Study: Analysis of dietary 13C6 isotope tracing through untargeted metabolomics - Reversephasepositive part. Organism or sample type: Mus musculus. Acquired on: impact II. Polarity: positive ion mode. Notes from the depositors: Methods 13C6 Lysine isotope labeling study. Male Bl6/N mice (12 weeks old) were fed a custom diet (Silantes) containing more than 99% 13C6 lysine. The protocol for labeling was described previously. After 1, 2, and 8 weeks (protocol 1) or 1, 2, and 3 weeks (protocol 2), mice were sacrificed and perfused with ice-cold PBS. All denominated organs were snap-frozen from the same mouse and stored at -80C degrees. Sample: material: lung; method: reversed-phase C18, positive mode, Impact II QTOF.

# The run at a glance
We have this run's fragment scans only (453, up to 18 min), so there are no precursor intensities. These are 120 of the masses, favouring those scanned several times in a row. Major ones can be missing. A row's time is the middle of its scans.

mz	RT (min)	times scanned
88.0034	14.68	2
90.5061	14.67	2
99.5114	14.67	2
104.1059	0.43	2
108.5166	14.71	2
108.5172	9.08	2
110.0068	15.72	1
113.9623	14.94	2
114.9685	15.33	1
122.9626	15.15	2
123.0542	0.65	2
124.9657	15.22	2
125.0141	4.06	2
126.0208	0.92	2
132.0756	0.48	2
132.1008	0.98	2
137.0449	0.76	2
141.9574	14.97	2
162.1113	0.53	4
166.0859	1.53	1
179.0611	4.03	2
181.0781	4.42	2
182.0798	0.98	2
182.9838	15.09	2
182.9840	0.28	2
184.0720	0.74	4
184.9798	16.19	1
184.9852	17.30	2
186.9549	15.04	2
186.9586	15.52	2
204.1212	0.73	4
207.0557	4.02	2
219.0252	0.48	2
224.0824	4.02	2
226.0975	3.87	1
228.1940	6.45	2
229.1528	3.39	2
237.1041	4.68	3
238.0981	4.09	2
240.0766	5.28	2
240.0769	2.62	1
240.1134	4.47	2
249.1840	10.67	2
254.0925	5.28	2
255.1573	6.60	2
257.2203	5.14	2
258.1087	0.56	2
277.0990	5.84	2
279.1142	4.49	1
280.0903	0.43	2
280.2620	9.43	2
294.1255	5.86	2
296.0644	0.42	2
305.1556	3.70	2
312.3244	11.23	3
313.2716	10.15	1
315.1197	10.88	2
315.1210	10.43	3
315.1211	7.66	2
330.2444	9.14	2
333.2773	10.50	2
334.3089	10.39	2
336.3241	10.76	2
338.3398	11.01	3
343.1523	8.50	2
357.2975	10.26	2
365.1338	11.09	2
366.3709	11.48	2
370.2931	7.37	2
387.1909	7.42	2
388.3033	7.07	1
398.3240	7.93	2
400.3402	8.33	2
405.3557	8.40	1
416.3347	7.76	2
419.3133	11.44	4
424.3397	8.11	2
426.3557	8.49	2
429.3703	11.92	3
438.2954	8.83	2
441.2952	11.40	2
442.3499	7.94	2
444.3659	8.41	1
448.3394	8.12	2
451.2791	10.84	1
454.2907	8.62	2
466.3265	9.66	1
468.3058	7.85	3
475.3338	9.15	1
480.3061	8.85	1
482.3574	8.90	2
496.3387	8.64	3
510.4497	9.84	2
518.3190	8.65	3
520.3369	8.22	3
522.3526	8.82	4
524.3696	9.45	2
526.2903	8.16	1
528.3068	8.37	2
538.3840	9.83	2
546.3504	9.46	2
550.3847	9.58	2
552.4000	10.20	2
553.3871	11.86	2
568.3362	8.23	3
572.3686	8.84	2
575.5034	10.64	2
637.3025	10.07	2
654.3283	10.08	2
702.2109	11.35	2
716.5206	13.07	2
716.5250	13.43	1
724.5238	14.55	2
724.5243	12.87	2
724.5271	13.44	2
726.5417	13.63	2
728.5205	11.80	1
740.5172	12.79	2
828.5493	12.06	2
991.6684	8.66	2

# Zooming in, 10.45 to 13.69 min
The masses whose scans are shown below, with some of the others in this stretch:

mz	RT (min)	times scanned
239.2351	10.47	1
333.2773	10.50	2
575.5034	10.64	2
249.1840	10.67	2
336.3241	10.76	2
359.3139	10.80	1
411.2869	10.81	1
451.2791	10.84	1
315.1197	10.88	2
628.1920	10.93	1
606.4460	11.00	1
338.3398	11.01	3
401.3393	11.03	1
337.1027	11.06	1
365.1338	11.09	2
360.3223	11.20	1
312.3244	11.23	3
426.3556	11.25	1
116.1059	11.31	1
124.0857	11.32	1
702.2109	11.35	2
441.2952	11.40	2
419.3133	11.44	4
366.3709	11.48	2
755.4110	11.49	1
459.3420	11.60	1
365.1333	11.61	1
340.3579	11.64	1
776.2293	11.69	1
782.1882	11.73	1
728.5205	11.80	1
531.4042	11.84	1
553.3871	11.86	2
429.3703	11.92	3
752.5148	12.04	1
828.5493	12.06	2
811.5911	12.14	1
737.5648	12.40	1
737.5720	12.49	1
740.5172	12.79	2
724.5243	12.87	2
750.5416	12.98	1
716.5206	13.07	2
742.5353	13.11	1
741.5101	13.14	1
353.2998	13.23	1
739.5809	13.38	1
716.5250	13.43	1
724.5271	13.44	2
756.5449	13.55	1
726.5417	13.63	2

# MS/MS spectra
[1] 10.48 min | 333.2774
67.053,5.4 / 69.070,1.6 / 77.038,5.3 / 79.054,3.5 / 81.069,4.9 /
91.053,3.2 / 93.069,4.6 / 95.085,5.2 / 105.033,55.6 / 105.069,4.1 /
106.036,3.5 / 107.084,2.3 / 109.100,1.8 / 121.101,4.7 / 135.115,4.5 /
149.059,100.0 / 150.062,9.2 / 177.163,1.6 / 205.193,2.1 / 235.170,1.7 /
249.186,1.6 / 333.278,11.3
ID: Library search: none. Ranked ion formulas (unconfirmed): C22H37O2+, score 0.83. Top candidate: [M+H]+ of C22H36O2. Under C22H37O2+: fragments: 149.059 C9H9O2+, 135.115 C10H15+, 121.101 C9H13+, 105.069 C8H9+, 105.033 C7H5O+, 95.085 C7H11+, 93.069 C7H9+, 81.069 C6H9+, 77.038 C6H5+, 67.053 C5H7+.

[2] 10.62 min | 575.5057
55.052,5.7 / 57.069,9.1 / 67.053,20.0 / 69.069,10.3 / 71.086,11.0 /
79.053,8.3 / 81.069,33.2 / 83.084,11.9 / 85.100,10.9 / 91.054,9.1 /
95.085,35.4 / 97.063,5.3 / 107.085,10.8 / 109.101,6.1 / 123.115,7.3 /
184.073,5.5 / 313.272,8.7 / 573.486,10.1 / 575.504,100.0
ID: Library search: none. No confident formula. Low-mass fragments fit 109.101 C8H13+, 107.085 C8H11+, 95.085 C7H11+, 91.054 C7H7+, 85.100 C6H13+, 83.084 C6H11+, 81.069 C6H9+, 79.053 C6H7+, 71.086 C5H11+, 69.069 C5H9+, 67.053 C5H7+.

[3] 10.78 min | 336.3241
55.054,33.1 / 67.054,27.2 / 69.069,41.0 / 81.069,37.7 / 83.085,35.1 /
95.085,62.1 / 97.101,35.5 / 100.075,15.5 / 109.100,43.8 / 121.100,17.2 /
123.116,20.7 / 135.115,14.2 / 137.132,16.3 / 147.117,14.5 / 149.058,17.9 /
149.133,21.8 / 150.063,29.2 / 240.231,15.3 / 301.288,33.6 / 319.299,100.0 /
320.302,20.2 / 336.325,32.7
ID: Tentatively the lipid FA 22:2 amide (C22H41NO, [M+H]+).
Peaks: m/z 336.325 precursor; m/z 319.299 C22H39O+ (loss of NH3); m/z 301.288 C22H37+ (loss of H2O + NH3); m/z 240.231 C15H30NO+ (loss of C7H12); m/z 147.117 C11H15+; m/z 137.132 C10H17+ (loss of C12H25NO); m/z 135.115 C10H15+; m/z 123.116 C9H15+; m/z 121.100 C9H13+; m/z 109.100 C8H13+; m/z 100.075 C5H10NO+; m/z 97.101 C7H13+; m/z 95.085 C7H11+; m/z 83.085 C6H11+; m/z 81.069 C6H9+; m/z 69.069 C5H9+; m/z 67.054 C5H7+; m/z 55.054 C4H7+

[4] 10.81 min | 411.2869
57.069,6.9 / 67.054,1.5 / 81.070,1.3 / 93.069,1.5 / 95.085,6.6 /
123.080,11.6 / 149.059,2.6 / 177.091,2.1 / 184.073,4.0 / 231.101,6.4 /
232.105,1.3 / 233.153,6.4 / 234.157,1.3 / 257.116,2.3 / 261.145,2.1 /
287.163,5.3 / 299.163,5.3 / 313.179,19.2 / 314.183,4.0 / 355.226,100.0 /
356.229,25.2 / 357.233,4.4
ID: Best ion formula, uncertain: C27H39O3+.
Peaks: m/z 355.226 C23H31O3+ (loss of C4H8); m/z 313.179 C20H25O3+ (loss of C7H14); m/z 299.163 C19H23O3+ (loss of C8H16); m/z 287.163 C18H23O3+ (loss of C9H16); m/z 233.153 C15H21O2+ (loss of C12H18O); m/z 231.101 C14H15O3+ (loss of C13H24); m/z 123.080 C8H11O+; m/z 95.085 C7H11+; m/z 57.069 C4H9+

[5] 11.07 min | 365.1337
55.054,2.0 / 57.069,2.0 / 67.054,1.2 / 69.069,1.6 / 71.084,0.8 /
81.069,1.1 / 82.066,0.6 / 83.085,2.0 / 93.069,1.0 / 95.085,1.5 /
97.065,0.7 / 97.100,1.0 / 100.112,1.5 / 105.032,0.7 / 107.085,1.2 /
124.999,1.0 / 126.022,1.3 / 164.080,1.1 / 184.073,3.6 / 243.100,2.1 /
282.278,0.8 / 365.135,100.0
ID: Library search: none. No confident formula. Low-mass fragments fit 107.085 C8H11+, 100.112 C6H14N+, 97.100 C7H13+, 97.065 C6H9O+, 95.085 C7H11+, 93.069 C7H9+, 83.085 C6H11+, 81.069 C6H9+, 71.084 C5H11+, 69.069 C5H9+, 67.054 C5H7+, 57.069 C4H9+, 55.054 C4H7+.

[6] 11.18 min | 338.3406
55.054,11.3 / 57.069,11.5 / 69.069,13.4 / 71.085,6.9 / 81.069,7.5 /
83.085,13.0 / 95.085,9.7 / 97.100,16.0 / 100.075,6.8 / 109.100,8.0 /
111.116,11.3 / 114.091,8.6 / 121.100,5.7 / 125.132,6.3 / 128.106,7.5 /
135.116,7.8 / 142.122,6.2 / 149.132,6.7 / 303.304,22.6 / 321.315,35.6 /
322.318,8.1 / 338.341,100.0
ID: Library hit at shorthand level: FA 22:1 amide | C22H43NO | [M+H]+. Double-bond position and branching are not determined. Class: fatty acid amide.
Peaks: m/z 338.341 precursor; m/z 321.315 C22H41O+ (loss of NH3); m/z 303.304 C22H39+ (loss of H2O + NH3); m/z 149.132 C11H17+; m/z 142.122 C8H16NO+ (loss of C14H28); m/z 135.116 C10H15+; m/z 128.106 C7H14NO+; m/z 125.132 C9H17+; m/z 121.100 C9H13+; m/z 114.091 C6H12NO+; m/z 111.116 C8H15+; m/z 109.100 C8H13+; m/z 100.075 C5H10NO+; m/z 97.100 C7H13+; m/z 95.085 C7H11+; m/z 83.085 C6H11+; m/z 81.069 C6H9+; m/z 71.085 C5H11+; m/z 69.069 C5H9+; m/z 57.069 C4H9+; m/z 55.054 C4H7+

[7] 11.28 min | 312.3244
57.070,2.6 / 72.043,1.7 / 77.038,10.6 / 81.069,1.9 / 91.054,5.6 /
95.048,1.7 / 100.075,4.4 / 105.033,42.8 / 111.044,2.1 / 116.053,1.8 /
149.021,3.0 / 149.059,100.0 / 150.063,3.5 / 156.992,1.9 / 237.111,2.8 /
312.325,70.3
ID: Best ion formula, uncertain: C20H42NO+. The call may need more than this one scan.

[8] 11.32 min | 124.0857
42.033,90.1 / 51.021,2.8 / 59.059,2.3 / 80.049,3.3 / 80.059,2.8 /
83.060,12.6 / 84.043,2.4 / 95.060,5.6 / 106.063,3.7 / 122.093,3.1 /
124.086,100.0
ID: Ion C6H10N3+, likely [M+H]+ of C6H9N3; structure open.
Chance of each structure for C6H9N3 [M+H]+: 2,4,6-trimethyl-1,3,5-triazine, Cc1nc(C)nc(C)n1, p=0.28; other, p=0.72
Peaks: m/z 124.086 precursor; m/z 95.060 C5H7N2+ (loss of CH3N); m/z 83.060 C4H7N2+ (loss of C2H3N); m/z 42.033 C2H4N+ (loss of C4H6N2)

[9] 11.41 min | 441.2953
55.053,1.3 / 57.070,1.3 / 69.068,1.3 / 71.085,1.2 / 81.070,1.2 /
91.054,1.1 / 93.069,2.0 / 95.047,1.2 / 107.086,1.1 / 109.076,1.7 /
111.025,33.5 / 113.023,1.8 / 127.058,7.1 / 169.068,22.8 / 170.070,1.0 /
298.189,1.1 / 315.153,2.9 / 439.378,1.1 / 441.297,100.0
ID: Ion formula C26H42NaO4+; adduct and structure open. This ion alone may not settle the call.

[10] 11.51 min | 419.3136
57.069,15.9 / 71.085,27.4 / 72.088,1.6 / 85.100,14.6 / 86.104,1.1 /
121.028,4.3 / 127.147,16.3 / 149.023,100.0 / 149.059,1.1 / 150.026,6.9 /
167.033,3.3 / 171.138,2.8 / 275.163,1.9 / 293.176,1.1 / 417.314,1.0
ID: C26H42O4, [M+H]+: Diisononyl phthalate or an isomer (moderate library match). CC(C)CCCCCCOC(=O)c1ccccc1C(=O)OCCCCCCC(C)C Ambiguous: Maxacalcitol (C=C1C(=CC=C2CCCC3(C)C2CCC3C(C)OCCC(C)(C)O)CC(O)CC1O) fits too. Compound class: Benzenoids > Benzene and substituted derivatives.
Peaks: m/z 149.023 C8H5O3+; m/z 121.028 C7H5O2+; m/z 85.100 C6H13+; m/z 71.085 C5H11+; m/z 57.069 C4H9+

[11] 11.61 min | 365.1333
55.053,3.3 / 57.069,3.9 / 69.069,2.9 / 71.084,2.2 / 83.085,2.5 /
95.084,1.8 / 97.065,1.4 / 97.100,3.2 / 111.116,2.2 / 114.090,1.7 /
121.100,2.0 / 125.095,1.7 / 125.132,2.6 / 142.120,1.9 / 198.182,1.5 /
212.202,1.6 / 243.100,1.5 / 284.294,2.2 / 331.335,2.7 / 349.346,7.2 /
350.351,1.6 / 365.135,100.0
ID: Best ion formula, uncertain: C20H22NaO5+.
Peaks: m/z 365.135 precursor; m/z 243.100 C15H15O3+ (loss of C5H7NaO2); m/z 125.132 C9H17+; m/z 125.095 C8H13O+; m/z 121.100 C9H13+; m/z 111.116 C8H15+; m/z 97.100 C7H13+; m/z 97.065 C6H9O+; m/z 95.084 C7H11+; m/z 83.085 C6H11+; m/z 71.084 C5H11+; m/z 69.069 C5H9+; m/z 57.069 C4H9+; m/z 55.053 C4H7+

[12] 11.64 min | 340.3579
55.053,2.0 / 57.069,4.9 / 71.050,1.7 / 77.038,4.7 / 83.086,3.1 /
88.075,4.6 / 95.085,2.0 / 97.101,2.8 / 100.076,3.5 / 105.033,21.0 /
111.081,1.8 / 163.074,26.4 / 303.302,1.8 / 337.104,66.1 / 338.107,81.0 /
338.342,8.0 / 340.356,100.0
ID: Best ion formula, uncertain: C22H46NO+. Some main peaks are unassigned, so the spectrum may be mixed.

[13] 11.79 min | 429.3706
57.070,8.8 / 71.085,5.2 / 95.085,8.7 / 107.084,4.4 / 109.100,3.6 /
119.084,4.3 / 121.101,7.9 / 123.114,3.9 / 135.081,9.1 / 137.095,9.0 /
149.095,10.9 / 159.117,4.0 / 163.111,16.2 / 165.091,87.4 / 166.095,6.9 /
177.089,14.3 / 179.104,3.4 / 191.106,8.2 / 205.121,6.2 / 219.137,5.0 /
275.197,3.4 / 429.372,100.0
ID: Ion formula C29H49O2+; adduct and structure open. Likely class: Prenol lipids.
Chance of each structure for C29H48O2 [M+H]+: Cc1c(C)c2c(c(C)c1O)CCC(C)(C=CCC(C)CCCC(C)CCCC(C)C)O2, p=0.26; other, p=0.74
Peaks: m/z 429.372 precursor; m/z 219.137 C14H19O2+; m/z 205.121 C13H17O2+; m/z 191.106 C12H15O2+; m/z 177.089 C11H13O2+; m/z 165.091 C10H13O2+; m/z 163.111 C11H15O+; m/z 159.117 C12H15+; m/z 149.095 C10H13O+; m/z 137.095 C9H13O+; m/z 135.081 C9H11O+; m/z 121.101 C9H13+; m/z 119.084 C9H11+; m/z 109.100 C8H13+; m/z 107.084 C8H11+; m/z 95.085 C7H11+; m/z 71.085 C5H11+; m/z 57.070 C4H9+

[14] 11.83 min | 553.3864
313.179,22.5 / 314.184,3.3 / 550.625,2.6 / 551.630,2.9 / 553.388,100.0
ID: Best ion formula, uncertain: C30H58NaO5S+.
Chance of each structure for C30H58O5S [M+Na]+: Didodecyl 3,3'-sulphinylbispropionate, CCCCCCCCCCCCOC(=O)CC[S+]([O-])CCC(=O)OCCCCCCCCCCCC, p=0.48; other, p=0.52
Peaks: m/z 553.388 precursor; m/z 313.179 C15H30NaO3S+

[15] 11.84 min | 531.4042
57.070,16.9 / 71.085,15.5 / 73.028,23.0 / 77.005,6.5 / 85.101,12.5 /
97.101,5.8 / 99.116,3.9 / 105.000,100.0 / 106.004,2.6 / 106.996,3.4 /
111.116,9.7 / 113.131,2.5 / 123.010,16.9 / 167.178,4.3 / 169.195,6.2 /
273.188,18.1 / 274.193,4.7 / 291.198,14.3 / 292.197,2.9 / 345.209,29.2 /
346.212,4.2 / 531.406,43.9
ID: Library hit: C(O)(CCCCC)CCCCCCOC(=O)CCSCCC(=O)OCCCCCCCCCCCC; C30H58O5S; [M+H]+. Branching and double-bond position are not determined by this spectrum. (Carboxylic acids and derivatives).
Peaks: m/z 531.406 precursor; m/z 345.209 C18H33O4S+ (loss of C12H26O); m/z 291.198 C15H31O3S+; m/z 273.188 C15H29O2S+; m/z 169.195 C12H25+; m/z 167.178 C12H23+; m/z 123.010 C3H7O3S+; m/z 113.131 C8H17+; m/z 111.116 C8H15+; m/z 105.000 C3H5O2S+; m/z 99.116 C7H15+; m/z 97.101 C7H13+; m/z 85.101 C6H13+; m/z 77.005 C2H5OS+; m/z 73.028 C3H5O2+; m/z 71.085 C5H11+

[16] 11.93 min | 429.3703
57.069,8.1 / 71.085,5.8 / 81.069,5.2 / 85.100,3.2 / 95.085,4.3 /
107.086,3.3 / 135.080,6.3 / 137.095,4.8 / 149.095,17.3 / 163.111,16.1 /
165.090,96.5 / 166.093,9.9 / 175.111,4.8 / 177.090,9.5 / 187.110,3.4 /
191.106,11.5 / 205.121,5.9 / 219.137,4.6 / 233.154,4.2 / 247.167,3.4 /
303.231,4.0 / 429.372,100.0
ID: Ion formula C29H49O2+; adduct and structure open. Likely class: Prenol lipids.
Chance of each structure for C29H48O2 [M+H]+: Cc1c(C)c2c(c(C)c1O)CCC(C)(C=CCC(C)CCCC(C)CCCC(C)C)O2, p=0.26; other, p=0.74
Peaks: m/z 429.372 precursor; m/z 303.231 C20H31O2+ (loss of C9H18); m/z 233.154 C15H21O2+ (loss of C14H28); m/z 219.137 C14H19O2+; m/z 205.121 C13H17O2+; m/z 191.106 C12H15O2+; m/z 177.090 C11H13O2+; m/z 175.111 C12H15O+; m/z 165.090 C10H13O2+; m/z 163.111 C11H15O+; m/z 149.095 C10H13O+; m/z 137.095 C9H13O+; m/z 135.080 C9H11O+; m/z 95.085 C7H11+; m/z 81.069 C6H9+; m/z 71.085 C5H11+; m/z 57.069 C4H9+

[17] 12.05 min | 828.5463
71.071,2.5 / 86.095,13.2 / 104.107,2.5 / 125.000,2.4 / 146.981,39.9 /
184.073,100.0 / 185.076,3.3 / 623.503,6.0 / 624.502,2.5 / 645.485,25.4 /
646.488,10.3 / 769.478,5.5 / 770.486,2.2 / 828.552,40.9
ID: Best ion formula, uncertain: C46H80NNaO8P+. Likely class: Glycerophospholipids.
Peaks: m/z 828.552 precursor; m/z 146.981 C2H5NaO4P+; m/z 86.095 C5H12N+

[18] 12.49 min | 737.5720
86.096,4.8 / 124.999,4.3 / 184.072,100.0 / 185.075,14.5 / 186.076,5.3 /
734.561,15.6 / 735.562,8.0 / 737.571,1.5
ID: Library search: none. Ranked ion formulas (unconfirmed): C39H82N2O8P+, score 0.12.

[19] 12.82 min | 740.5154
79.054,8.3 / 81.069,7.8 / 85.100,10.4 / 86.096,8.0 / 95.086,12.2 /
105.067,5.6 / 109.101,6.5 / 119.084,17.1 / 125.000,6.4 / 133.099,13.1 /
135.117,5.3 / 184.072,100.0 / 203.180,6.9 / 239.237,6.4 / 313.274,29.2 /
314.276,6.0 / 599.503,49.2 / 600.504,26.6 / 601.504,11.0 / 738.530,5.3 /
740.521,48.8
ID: Ion formula C41H75NO8P+; adduct and structure open. Likely class: Glycerophospholipids.
Peaks: m/z 740.521 precursor; m/z 599.503 C39H67O4+ (loss of C2H8NO4P); m/z 313.274 C19H37O3+; m/z 184.072 C5H15NO4P+; m/z 133.099 C10H13+; m/z 125.000 C2H6O4P+; m/z 119.084 C9H11+; m/z 109.101 C8H13+; m/z 95.086 C7H11+; m/z 86.096 C5H12N+; m/z 85.100 C6H13+; m/z 81.069 C6H9+; m/z 79.054 C6H7+

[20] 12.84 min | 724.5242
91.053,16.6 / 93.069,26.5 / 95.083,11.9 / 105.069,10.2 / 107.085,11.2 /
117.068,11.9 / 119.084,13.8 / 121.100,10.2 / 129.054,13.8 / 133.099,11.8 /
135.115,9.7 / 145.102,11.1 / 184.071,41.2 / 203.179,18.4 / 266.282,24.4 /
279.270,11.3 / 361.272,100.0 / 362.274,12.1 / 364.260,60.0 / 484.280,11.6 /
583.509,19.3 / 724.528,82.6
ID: Ion formula C41H75NO7P+; adduct and structure open. Likely class: Glycerophospholipids.
Peaks: m/z 724.528 precursor; m/z 484.280 C25H43NO6P+; m/z 361.272 C23H37O3+; m/z 266.282 C18H36N+; m/z 203.179 C15H23+; m/z 184.071 C5H15NO4P+; m/z 135.115 C10H15+; m/z 129.054 C6H9O3+; m/z 121.100 C9H13+; m/z 107.085 C8H11+; m/z 105.069 C8H9+; m/z 93.069 C7H9+; m/z 91.053 C7H7+

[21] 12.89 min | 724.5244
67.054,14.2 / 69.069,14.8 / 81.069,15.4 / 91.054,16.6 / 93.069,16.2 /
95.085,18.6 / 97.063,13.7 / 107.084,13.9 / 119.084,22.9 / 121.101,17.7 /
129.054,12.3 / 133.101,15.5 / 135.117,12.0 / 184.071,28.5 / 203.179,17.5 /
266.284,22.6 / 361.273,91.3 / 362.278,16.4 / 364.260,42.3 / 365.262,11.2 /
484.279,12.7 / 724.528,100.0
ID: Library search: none. No confident formula. Low-mass fragments fit 135.117 C10H15+, 133.101 C10H13+, 121.101 C9H13+, 119.084 C9H11+, 107.084 C8H11+, 95.085 C7H11+, 93.069 C7H9+, 91.054 C7H7+, 81.069 C6H9+, 69.069 C5H9+, 67.054 C5H7+.

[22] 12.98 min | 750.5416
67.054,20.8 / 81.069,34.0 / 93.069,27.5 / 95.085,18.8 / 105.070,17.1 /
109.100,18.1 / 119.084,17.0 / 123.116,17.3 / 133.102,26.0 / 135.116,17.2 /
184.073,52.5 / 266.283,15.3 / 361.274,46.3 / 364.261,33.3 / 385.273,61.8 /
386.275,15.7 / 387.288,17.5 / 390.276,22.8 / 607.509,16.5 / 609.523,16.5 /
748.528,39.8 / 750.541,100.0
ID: Best ion formula, uncertain: C43H77NO7P+.
Peaks: m/z 750.541 precursor; m/z 609.523 C41H69O3+ (loss of C2H8NO4P); m/z 607.509 C41H67O3+; m/z 387.288 C25H39O3+; m/z 385.273 C25H37O3+; m/z 266.283 C18H36N+; m/z 184.073 C5H15NO4P+; m/z 135.116 C10H15+; m/z 123.116 C9H15+; m/z 119.084 C9H11+; m/z 109.100 C8H13+; m/z 105.070 C8H9+; m/z 95.085 C7H11+; m/z 93.069 C7H9+; m/z 81.069 C6H9+; m/z 67.054 C5H7+

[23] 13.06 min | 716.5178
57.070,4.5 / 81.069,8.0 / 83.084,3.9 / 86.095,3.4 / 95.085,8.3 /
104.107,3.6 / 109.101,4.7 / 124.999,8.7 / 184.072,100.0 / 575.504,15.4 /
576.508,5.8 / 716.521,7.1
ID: Ion formula C39H75NO8P+; adduct and structure open. Likely class: Glycerophospholipids.
Peaks: m/z 716.521 precursor; m/z 184.072 C5H15NO4P+; m/z 124.999 C2H6O4P+; m/z 109.101 C8H13+; m/z 95.085 C7H11+; m/z 81.069 C6H9+; m/z 57.070 C4H9+

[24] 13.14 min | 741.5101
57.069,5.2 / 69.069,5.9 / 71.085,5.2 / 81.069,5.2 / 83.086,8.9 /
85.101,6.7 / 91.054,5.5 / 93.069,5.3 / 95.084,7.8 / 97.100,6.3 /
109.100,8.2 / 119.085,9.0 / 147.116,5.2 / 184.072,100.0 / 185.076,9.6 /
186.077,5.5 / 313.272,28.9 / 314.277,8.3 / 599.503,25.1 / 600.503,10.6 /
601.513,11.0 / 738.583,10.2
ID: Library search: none. No confident formula. Low-mass fragments fit 147.116 C11H15+, 119.085 C9H11+, 109.100 C8H13+, 97.100 C7H13+, 93.069 C7H9+, 91.054 C7H7+, 85.101 C6H13+, 81.069 C6H9+, 71.085 C5H11+, 69.069 C5H9+, 57.069 C4H9+.

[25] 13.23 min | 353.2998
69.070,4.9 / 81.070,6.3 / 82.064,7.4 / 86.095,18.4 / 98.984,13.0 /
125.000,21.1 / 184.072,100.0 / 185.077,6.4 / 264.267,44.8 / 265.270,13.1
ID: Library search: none. No confident formula. Low-mass fragments fit 86.095 C5H12N+, 82.064 C5H8N+, 81.070 C6H9+.

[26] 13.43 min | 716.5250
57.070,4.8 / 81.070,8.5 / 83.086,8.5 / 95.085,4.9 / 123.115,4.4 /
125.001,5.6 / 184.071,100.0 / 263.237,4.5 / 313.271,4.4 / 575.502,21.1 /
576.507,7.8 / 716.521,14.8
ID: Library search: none. No confident formula. Low-mass fragments fit 83.086 C6H11+, 81.070 C6H9+.

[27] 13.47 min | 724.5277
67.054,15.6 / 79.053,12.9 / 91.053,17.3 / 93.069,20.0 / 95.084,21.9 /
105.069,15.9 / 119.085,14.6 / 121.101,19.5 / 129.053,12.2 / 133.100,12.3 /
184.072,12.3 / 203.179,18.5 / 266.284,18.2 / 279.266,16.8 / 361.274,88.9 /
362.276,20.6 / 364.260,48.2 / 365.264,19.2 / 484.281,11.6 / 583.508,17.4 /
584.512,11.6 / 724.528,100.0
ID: Ion formula C41H75NO7P+; adduct and structure open. Likely class: Glycerophospholipids.
Peaks: m/z 724.528 precursor; m/z 584.512 C35H71NO3P+ (loss of C6H4O4); m/z 583.508 C39H67O3+ (loss of C2H8NO4P); m/z 484.281 C25H43NO6P+; m/z 279.266 C19H35O+; m/z 266.284 C18H36N+; m/z 203.179 C15H23+; m/z 184.072 C5H15NO4P+; m/z 133.100 C10H13+; m/z 129.053 C6H9O3+; m/z 121.101 C9H13+; m/z 119.085 C9H11+; m/z 105.069 C8H9+; m/z 95.084 C7H11+; m/z 93.069 C7H9+; m/z 91.053 C7H7+; m/z 79.053 C6H7+; m/z 67.054 C5H7+

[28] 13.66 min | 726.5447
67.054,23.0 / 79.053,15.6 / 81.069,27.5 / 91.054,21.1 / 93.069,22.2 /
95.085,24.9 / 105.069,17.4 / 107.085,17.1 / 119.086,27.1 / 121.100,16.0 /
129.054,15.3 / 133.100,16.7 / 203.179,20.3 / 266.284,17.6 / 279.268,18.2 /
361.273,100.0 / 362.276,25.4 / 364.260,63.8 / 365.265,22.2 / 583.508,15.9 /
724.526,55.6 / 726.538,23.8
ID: Ion C41H77NO7P+, likely [M+H]+ of C41H76NO7P; structure open. Likely class: Glycerophospholipids.
Peaks: m/z 726.538 precursor; m/z 583.508 C39H67O3+; m/z 361.273 C23H37O3+; m/z 279.268 C19H35O+; m/z 266.284 C18H36N+; m/z 203.179 C15H23+; m/z 133.100 C10H13+; m/z 129.054 C6H9O3+; m/z 121.100 C9H13+; m/z 119.086 C9H11+; m/z 107.085 C8H11+; m/z 105.069 C8H9+; m/z 95.085 C7H11+; m/z 93.069 C7H9+; m/z 91.054 C7H7+; m/z 81.069 C6H9+; m/z 79.053 C6H7+; m/z 67.054 C5H7+

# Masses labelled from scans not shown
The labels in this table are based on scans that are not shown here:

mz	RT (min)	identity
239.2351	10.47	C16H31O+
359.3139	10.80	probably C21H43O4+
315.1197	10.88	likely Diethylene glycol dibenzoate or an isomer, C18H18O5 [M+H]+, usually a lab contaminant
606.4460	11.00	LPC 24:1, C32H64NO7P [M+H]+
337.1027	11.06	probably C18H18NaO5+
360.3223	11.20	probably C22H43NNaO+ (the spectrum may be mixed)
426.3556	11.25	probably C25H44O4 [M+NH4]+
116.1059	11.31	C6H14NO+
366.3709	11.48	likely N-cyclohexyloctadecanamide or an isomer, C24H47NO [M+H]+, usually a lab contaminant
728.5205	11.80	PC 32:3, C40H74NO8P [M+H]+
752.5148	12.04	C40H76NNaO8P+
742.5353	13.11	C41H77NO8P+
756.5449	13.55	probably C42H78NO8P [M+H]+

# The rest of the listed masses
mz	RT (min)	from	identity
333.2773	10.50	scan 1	not assigned
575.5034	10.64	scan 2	not assigned
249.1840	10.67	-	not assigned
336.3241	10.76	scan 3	tentatively FA 22:2 amide, C22H41NO [M+H]+, usually a lab contaminant
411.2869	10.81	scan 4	tentatively C27H39O3+
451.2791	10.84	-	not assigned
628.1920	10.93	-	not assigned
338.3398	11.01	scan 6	putatively FA 22:1 amide, C22H43NO [M+H]+, usually a lab contaminant
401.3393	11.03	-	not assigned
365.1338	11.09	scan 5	not assigned
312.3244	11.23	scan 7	tentatively C20H42NO+
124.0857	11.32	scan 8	probably C6H9N3 [M+H]+
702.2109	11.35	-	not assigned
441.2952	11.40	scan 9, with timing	probably [M+Na]+ of the molecule that gives 419.3133 (tentatively Diisononyl phthalate or an isomer), usually a lab contaminant
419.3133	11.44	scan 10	tentatively Diisononyl phthalate or an isomer, C26H42O4 [M+H]+, usually a lab contaminant
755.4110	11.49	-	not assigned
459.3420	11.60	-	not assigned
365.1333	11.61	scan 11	tentatively C20H22NaO5+
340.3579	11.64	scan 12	tentatively C22H46NO+ (the spectrum may be mixed)
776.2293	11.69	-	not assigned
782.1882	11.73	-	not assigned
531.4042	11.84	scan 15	putatively CCCCCCCCCCCCOC(=O)CCSCCC(=O)OCCCCCCC(O)CCCCC or an isomer, C30H58O5S [M+H]+, usually a lab contaminant
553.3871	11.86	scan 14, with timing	probably [M+Na]+ of the molecule that gives 531.4042 (putatively CCCCCCCCCCCCOC(=O)CCSCCC(=O)OCCCCCCC(O)CCCCC or an isomer), usually a lab contaminant
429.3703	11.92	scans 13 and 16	C29H49O2+
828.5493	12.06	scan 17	tentatively C46H80NNaO8P+
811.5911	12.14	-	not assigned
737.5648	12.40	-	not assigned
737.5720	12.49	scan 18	not assigned
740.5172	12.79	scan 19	C41H75NO8P+
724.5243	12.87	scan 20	C41H75NO7P+
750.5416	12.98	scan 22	tentatively C43H77NO7P+
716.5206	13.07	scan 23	C39H75NO8P+
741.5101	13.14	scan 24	not assigned
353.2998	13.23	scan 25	not assigned
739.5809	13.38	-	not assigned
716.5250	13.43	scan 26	not assigned
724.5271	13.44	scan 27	C41H75NO7P+
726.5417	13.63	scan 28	probably C41H76NO7P [M+H]+

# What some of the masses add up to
- At 11.44 min, 2 masses probably come from one molecule, tentatively Diisononyl phthalate or an isomer (C26H42O4), usually a lab contaminant: 419.3133 [M+H]+ and 441.2952 [M+Na]+.
- At 11.84 min, 2 masses probably come from one molecule, putatively CCCCCCCCCCCCOC(=O)CCSCCC(=O)OCCCCCCC(O)CCCCC or an isomer (C30H58O5S), usually a lab contaminant: 531.4042 [M+H]+ and 553.3871 [M+Na]+.